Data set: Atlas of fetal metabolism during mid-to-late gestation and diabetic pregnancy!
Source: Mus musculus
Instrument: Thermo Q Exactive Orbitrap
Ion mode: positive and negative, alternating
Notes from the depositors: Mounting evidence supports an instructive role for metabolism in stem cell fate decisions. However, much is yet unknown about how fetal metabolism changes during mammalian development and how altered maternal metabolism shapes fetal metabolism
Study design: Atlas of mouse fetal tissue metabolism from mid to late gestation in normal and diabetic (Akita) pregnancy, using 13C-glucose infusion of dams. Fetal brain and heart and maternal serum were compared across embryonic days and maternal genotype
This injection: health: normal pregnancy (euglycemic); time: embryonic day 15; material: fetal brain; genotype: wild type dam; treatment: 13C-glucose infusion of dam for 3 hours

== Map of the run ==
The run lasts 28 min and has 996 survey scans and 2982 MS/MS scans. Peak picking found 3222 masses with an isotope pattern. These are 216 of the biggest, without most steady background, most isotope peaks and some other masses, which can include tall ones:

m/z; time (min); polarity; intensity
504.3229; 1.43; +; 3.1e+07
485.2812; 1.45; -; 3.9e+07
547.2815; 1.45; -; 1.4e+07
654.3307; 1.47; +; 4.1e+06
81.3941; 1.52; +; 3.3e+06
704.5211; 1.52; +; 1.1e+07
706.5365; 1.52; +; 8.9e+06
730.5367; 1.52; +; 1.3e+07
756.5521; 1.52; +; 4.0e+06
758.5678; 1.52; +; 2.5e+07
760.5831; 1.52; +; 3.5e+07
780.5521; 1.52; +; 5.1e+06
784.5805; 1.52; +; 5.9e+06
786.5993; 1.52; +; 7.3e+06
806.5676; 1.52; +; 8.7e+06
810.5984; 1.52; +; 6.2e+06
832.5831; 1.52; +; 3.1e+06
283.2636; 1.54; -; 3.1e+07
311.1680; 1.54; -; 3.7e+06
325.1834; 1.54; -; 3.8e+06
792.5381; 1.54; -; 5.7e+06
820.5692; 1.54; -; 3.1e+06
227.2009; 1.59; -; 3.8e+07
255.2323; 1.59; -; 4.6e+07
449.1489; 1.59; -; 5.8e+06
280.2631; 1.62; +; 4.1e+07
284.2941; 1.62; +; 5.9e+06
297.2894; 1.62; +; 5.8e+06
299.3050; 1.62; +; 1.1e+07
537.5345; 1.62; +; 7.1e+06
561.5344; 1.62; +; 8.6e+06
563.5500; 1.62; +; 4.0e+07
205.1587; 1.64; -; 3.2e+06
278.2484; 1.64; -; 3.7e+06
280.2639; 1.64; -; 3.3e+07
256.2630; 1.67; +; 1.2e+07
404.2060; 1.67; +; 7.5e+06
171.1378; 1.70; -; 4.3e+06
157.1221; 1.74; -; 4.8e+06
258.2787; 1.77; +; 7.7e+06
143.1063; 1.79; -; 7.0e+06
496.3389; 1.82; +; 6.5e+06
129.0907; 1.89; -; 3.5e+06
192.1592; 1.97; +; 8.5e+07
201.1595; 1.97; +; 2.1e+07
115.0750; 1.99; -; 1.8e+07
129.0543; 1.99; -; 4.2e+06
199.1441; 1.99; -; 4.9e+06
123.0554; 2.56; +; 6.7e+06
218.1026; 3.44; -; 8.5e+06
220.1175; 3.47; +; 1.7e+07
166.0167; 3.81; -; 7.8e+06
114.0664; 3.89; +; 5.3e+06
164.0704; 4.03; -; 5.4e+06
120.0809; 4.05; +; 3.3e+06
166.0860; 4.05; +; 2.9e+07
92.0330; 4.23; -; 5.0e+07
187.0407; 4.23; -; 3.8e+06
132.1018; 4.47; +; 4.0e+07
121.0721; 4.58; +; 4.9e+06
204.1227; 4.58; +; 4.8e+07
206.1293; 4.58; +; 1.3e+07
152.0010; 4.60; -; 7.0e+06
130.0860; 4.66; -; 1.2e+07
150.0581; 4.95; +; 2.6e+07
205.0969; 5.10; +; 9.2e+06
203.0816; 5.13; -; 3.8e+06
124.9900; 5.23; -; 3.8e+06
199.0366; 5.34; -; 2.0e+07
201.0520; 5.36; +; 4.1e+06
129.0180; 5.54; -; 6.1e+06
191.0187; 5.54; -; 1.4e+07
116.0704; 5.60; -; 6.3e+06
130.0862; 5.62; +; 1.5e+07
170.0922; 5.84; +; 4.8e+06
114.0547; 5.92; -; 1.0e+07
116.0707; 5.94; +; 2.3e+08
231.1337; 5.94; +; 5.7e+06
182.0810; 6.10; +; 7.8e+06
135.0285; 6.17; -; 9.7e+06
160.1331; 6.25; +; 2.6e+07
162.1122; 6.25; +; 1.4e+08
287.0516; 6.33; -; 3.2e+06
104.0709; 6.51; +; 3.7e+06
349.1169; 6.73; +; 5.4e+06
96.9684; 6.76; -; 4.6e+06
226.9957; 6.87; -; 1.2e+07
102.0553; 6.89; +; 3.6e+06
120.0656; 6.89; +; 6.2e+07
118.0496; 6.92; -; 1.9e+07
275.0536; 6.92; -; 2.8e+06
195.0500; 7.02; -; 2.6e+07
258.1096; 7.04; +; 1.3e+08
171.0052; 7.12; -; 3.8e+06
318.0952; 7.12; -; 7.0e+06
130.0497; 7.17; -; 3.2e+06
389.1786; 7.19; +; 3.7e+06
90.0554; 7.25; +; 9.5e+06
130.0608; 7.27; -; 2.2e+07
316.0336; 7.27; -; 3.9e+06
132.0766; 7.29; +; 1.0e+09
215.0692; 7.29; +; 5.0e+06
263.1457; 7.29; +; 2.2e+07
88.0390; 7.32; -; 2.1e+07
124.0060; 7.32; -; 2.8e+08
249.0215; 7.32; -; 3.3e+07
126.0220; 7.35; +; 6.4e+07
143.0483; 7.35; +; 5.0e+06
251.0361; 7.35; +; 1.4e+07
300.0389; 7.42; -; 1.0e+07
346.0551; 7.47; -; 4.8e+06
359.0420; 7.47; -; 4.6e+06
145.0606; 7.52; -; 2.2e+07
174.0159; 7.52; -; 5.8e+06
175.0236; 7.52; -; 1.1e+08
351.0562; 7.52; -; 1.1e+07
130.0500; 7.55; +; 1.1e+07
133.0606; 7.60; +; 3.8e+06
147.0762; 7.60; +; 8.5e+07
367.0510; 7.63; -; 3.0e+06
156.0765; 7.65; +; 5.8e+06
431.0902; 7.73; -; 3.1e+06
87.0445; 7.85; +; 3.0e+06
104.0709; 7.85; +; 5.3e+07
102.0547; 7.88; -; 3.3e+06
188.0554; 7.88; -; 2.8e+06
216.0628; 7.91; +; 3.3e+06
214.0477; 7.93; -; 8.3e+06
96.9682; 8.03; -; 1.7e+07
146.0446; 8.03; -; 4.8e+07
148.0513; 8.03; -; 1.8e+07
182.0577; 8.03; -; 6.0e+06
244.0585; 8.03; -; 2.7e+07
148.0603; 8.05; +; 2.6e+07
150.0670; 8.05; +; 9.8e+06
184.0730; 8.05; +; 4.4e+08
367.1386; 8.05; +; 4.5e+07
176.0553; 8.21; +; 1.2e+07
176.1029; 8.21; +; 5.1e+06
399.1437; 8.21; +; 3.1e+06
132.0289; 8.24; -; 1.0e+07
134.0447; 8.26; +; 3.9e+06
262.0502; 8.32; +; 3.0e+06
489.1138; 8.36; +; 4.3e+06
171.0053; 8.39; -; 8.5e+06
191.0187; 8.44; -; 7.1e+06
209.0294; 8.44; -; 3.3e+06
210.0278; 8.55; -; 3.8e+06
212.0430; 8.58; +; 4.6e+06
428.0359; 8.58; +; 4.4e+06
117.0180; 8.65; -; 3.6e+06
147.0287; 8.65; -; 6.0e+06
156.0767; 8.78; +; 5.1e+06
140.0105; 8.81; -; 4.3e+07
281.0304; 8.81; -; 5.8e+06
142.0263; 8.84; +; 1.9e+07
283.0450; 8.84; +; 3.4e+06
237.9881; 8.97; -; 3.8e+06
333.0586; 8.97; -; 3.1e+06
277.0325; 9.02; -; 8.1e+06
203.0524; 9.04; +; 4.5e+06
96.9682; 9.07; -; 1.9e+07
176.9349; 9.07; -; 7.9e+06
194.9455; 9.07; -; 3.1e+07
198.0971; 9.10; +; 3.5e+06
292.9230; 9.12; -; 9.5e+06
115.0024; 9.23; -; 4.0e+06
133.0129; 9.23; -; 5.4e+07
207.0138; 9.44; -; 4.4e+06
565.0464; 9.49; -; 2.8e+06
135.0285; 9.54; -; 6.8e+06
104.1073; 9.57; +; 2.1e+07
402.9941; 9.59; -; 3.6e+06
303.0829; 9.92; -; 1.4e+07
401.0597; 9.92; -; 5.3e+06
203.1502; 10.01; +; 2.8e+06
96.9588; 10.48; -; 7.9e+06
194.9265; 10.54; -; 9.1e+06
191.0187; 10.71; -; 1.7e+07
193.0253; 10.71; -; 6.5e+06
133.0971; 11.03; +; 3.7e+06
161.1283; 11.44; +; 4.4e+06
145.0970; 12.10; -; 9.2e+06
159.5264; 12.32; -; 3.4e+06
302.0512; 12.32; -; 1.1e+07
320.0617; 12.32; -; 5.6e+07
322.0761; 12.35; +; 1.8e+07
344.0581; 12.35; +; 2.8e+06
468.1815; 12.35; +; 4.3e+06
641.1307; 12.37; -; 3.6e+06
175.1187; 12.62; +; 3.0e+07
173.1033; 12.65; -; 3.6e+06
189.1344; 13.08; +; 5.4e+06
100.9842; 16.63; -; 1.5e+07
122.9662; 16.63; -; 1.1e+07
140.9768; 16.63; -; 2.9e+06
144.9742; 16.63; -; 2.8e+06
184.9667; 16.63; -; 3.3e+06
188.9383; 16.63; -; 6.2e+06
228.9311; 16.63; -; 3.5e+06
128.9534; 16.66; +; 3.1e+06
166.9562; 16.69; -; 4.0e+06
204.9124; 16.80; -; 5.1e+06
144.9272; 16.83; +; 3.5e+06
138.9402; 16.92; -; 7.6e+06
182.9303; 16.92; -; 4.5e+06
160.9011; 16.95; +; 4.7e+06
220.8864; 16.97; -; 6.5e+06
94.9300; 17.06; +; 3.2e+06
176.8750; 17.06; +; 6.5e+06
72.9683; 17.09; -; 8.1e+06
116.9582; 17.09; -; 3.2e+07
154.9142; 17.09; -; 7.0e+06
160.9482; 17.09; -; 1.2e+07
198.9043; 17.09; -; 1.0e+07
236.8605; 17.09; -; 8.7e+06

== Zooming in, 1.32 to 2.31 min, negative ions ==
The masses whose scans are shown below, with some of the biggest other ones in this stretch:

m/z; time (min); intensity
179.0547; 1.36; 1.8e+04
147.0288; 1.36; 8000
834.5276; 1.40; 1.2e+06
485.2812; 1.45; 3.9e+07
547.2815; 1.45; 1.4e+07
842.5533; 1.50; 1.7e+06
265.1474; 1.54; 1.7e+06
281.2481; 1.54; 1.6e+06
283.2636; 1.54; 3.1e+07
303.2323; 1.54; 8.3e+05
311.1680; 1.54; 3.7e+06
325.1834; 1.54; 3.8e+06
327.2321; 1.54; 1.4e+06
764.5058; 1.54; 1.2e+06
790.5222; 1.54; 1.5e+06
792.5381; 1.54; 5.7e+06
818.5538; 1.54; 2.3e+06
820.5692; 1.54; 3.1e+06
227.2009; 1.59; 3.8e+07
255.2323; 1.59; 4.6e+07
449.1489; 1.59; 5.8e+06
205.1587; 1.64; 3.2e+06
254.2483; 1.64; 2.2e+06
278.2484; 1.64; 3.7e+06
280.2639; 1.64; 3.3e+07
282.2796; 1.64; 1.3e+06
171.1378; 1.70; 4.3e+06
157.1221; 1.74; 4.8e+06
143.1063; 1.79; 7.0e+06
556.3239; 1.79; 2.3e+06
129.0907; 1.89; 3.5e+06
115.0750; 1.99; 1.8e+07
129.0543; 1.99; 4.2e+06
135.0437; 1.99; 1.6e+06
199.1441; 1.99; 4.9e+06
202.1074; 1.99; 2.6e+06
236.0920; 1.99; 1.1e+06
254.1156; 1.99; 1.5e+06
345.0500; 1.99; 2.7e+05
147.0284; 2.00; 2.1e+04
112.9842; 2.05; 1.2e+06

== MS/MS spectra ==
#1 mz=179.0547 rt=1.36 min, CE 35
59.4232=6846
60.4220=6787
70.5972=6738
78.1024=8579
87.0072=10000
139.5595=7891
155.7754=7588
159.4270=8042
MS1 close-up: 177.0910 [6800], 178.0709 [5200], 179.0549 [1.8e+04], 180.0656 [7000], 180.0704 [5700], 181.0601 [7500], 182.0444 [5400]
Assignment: Tentative composition C6H11O6-. Another ion of the same compound would help confirm this. Some main peaks are unassigned, so the spectrum may be mixed.

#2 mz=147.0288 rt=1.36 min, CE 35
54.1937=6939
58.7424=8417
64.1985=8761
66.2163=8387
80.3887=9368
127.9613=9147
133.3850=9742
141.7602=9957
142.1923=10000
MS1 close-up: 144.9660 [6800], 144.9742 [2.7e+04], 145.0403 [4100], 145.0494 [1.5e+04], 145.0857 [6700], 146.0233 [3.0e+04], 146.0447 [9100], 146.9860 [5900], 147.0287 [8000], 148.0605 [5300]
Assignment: Tentative composition C5H7O5-. A better scan would help confirm this. Some main peaks are unassigned, so the spectrum may be mixed.

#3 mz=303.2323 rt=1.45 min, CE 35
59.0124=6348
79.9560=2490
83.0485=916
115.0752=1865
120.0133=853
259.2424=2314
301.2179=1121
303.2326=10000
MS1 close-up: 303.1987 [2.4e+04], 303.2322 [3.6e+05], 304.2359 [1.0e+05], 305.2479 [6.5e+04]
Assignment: Composition C20H31O2-; not identified further.

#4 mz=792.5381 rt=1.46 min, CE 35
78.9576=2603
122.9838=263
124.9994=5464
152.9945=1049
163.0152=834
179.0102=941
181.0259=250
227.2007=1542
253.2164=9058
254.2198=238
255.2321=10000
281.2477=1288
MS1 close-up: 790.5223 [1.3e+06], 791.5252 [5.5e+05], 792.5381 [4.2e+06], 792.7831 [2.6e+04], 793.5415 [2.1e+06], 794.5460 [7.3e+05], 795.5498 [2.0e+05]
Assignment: [M-H]- of C41H80NO11P; a weak lead is CCCCCCCCCCCCCCCC(=O)OCC(COP(=O)(O)OCCNC(=O)OCCOC)OC(=O)CCCCCCCCCCCCCCC or something close to it. Estimated probability 0.51.
Assigned peaks:
281.2477 = C18H33O2-
255.2321 = C16H31O2-
253.2164 = C16H29O2-
227.2007 = C14H27O2-

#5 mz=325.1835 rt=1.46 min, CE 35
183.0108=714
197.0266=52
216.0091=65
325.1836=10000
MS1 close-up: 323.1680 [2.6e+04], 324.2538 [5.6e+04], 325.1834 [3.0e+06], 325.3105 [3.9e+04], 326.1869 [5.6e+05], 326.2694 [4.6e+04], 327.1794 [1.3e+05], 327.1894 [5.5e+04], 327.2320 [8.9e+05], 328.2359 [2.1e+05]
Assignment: Composition C18H29O3S-; not identified further. A better scan would help confirm this.

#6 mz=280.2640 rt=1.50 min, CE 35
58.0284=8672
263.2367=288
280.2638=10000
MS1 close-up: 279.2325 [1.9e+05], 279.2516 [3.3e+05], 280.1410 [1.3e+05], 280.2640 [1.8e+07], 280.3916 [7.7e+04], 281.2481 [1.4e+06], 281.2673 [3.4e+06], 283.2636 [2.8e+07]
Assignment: Tentative composition C18H34NO-.

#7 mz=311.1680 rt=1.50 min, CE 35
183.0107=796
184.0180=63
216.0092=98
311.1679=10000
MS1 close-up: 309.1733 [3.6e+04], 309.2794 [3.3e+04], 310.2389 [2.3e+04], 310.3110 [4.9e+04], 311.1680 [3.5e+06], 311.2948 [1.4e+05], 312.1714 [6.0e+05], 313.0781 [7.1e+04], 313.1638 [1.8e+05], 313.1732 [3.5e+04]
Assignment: Composition C17H27O3S-; not identified further. A better scan would help confirm this.

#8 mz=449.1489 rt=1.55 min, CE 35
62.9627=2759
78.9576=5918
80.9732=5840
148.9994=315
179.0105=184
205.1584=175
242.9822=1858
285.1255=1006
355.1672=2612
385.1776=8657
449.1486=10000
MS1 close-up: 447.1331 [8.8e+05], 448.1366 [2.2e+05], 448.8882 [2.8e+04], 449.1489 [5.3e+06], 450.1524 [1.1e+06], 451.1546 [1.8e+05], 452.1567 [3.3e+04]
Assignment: C19H31O8P2-; most likely C19H32O8P2 as [M-H]-. No structure assigned.

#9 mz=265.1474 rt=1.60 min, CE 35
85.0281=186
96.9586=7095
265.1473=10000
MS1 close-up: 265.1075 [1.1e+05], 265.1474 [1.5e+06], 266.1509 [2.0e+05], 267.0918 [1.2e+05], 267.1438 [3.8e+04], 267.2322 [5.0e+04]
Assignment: Tentative composition C12H25O4S-. A better scan would help confirm this.

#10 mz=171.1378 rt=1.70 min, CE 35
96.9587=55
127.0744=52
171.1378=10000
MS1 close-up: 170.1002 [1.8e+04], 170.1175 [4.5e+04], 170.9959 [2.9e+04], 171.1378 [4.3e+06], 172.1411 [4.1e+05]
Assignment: Composition C10H19O2-; not identified further. A better scan would help confirm this.

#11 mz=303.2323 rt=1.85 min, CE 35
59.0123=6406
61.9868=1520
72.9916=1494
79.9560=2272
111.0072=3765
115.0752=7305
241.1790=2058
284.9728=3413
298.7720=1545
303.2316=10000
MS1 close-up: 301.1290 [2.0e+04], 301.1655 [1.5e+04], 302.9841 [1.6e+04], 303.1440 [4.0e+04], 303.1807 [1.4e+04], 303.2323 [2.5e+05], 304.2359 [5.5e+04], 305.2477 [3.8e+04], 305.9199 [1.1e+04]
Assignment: Tentative composition C20H31O2-. Some main peaks are unassigned, so the spectrum may be mixed.

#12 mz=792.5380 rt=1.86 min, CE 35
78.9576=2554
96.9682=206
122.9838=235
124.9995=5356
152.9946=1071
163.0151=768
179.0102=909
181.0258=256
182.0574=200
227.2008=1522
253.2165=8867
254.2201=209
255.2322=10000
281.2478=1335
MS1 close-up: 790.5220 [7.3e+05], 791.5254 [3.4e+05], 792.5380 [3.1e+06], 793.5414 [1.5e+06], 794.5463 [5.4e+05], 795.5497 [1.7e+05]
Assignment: [M-H]- of C41H80NO11P; a weak lead is CCCCCCCCCCCCCCCC(=O)OCC(COP(=O)(O)OCCNC(=O)OCCOC)OC(=O)CCCCCCCCCCCCCCC or something close to it. Estimated probability 0.51.
Assigned peaks:
281.2478 = C18H33O2-
255.2322 = C16H31O2-
253.2165 = C16H29O2-
227.2008 = C14H27O2-

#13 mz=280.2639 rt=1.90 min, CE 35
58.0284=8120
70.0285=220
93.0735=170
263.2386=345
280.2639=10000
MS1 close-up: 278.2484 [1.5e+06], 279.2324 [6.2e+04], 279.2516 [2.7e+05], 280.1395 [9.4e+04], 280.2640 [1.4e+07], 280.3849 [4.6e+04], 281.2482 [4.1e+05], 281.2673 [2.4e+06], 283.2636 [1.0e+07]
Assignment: Composition C18H34NO-; not identified further.

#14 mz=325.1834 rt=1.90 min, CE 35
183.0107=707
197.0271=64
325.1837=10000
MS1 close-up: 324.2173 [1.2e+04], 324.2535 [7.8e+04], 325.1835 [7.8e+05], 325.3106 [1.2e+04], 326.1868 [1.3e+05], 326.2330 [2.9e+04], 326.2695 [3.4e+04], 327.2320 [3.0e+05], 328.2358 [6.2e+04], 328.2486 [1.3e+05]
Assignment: Composition C18H29O3S-; not identified further. A better scan would help confirm this.

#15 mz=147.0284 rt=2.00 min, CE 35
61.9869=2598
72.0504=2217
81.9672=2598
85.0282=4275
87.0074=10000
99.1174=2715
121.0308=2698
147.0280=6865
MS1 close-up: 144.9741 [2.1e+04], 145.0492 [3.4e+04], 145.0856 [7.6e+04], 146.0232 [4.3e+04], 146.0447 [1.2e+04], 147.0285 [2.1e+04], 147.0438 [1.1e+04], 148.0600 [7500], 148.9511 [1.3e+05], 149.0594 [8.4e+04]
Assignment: Precursor loses C2H4O2 to 87.0074. Formula: undetermined. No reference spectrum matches.

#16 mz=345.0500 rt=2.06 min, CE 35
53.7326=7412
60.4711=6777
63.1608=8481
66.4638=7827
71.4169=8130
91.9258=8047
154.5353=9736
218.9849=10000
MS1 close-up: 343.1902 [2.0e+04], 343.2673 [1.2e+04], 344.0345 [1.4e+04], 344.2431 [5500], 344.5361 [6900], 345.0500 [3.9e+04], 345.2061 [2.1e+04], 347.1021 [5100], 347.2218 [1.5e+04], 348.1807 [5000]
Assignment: Likely inorganic or metal-containing ion. A better scan would help confirm this. Estimated probability 0.78.

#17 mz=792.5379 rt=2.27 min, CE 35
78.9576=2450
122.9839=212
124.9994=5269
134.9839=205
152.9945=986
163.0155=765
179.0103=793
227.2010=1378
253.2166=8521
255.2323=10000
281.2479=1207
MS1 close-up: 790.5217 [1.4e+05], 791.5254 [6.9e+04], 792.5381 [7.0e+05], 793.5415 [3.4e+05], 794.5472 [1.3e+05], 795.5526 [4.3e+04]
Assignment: [M-H]- of C41H80NO11P; a weak lead is CCCCCCCCCCCCCCCC(=O)OCC(COP(=O)(O)OCCNC(=O)OCCOC)OC(=O)CCCCCCCCCCCCCCC or something close to it. Estimated probability 0.51.
Assigned peaks:
281.2479 = C18H33O2-
255.2323 = C16H31O2-
253.2166 = C16H29O2-
227.2010 = C14H27O2-

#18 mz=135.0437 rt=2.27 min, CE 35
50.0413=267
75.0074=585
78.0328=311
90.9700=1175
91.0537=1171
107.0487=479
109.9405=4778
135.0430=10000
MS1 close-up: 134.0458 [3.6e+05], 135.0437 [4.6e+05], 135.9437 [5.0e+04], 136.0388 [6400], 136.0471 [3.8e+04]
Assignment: Precursor loses CO to 107.0487, CO2 to 91.0537. Formula: undetermined. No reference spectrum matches.

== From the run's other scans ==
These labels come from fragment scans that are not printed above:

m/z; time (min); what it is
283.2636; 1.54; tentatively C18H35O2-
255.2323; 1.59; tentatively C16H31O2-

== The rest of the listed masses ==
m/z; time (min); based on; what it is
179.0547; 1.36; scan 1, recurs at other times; tentatively C6H11O6- (the spectrum may be mixed) (perhaps background, or a peak's tail)
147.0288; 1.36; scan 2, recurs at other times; tentatively C5H7O5- (the spectrum may be mixed) (perhaps background, or a peak's tail)
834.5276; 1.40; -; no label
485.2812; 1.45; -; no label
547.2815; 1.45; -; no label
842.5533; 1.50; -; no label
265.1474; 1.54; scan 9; tentatively C12H25O4S-
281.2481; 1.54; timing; probably an in-source fragment of the molecule that gives 792.5381 (C41H80NO11P)
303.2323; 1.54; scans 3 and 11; probably C20H31O2-
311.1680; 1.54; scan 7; probably C17H27O3S-
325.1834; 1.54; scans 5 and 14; probably C18H29O3S-
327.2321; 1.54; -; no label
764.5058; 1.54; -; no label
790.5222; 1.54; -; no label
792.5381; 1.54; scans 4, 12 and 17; tentatively CCCCCCCCCCCCCCCC(=O)OCC(COP(=O)(O)OCCNC(=O)OCCOC)OC(=O)CCCCCCCCCCCCCCC or an isomer, C41H80NO11P [M-H]-
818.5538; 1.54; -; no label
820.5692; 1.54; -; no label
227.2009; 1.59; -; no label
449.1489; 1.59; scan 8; probably C19H32O8P2 [M-H]-
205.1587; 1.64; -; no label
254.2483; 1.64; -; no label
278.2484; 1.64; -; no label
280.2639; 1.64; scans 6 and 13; tentatively C18H34NO-
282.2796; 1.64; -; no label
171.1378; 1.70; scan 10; probably C10H19O2-
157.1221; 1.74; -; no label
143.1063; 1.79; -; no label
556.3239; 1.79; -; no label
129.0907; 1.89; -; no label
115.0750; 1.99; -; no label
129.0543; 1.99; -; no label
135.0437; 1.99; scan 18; no label
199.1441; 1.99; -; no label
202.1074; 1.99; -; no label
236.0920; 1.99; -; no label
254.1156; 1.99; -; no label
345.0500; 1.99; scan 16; probably an inorganic or metal-containing ion
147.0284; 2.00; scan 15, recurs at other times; no label (perhaps background, or a peak's tail)
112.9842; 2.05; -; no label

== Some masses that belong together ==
- At 1.54 min, 2 masses probably come from one molecule, tentatively CCCCCCCCCCCCCCCC(=O)OCC(COP(=O)(O)OCCNC(=O)OCCOC)OC(=O)CCCCCCCCCCCCCCC or an isomer (C41H80NO11P): 792.5381 [M-H]- and 281.2481 fragment.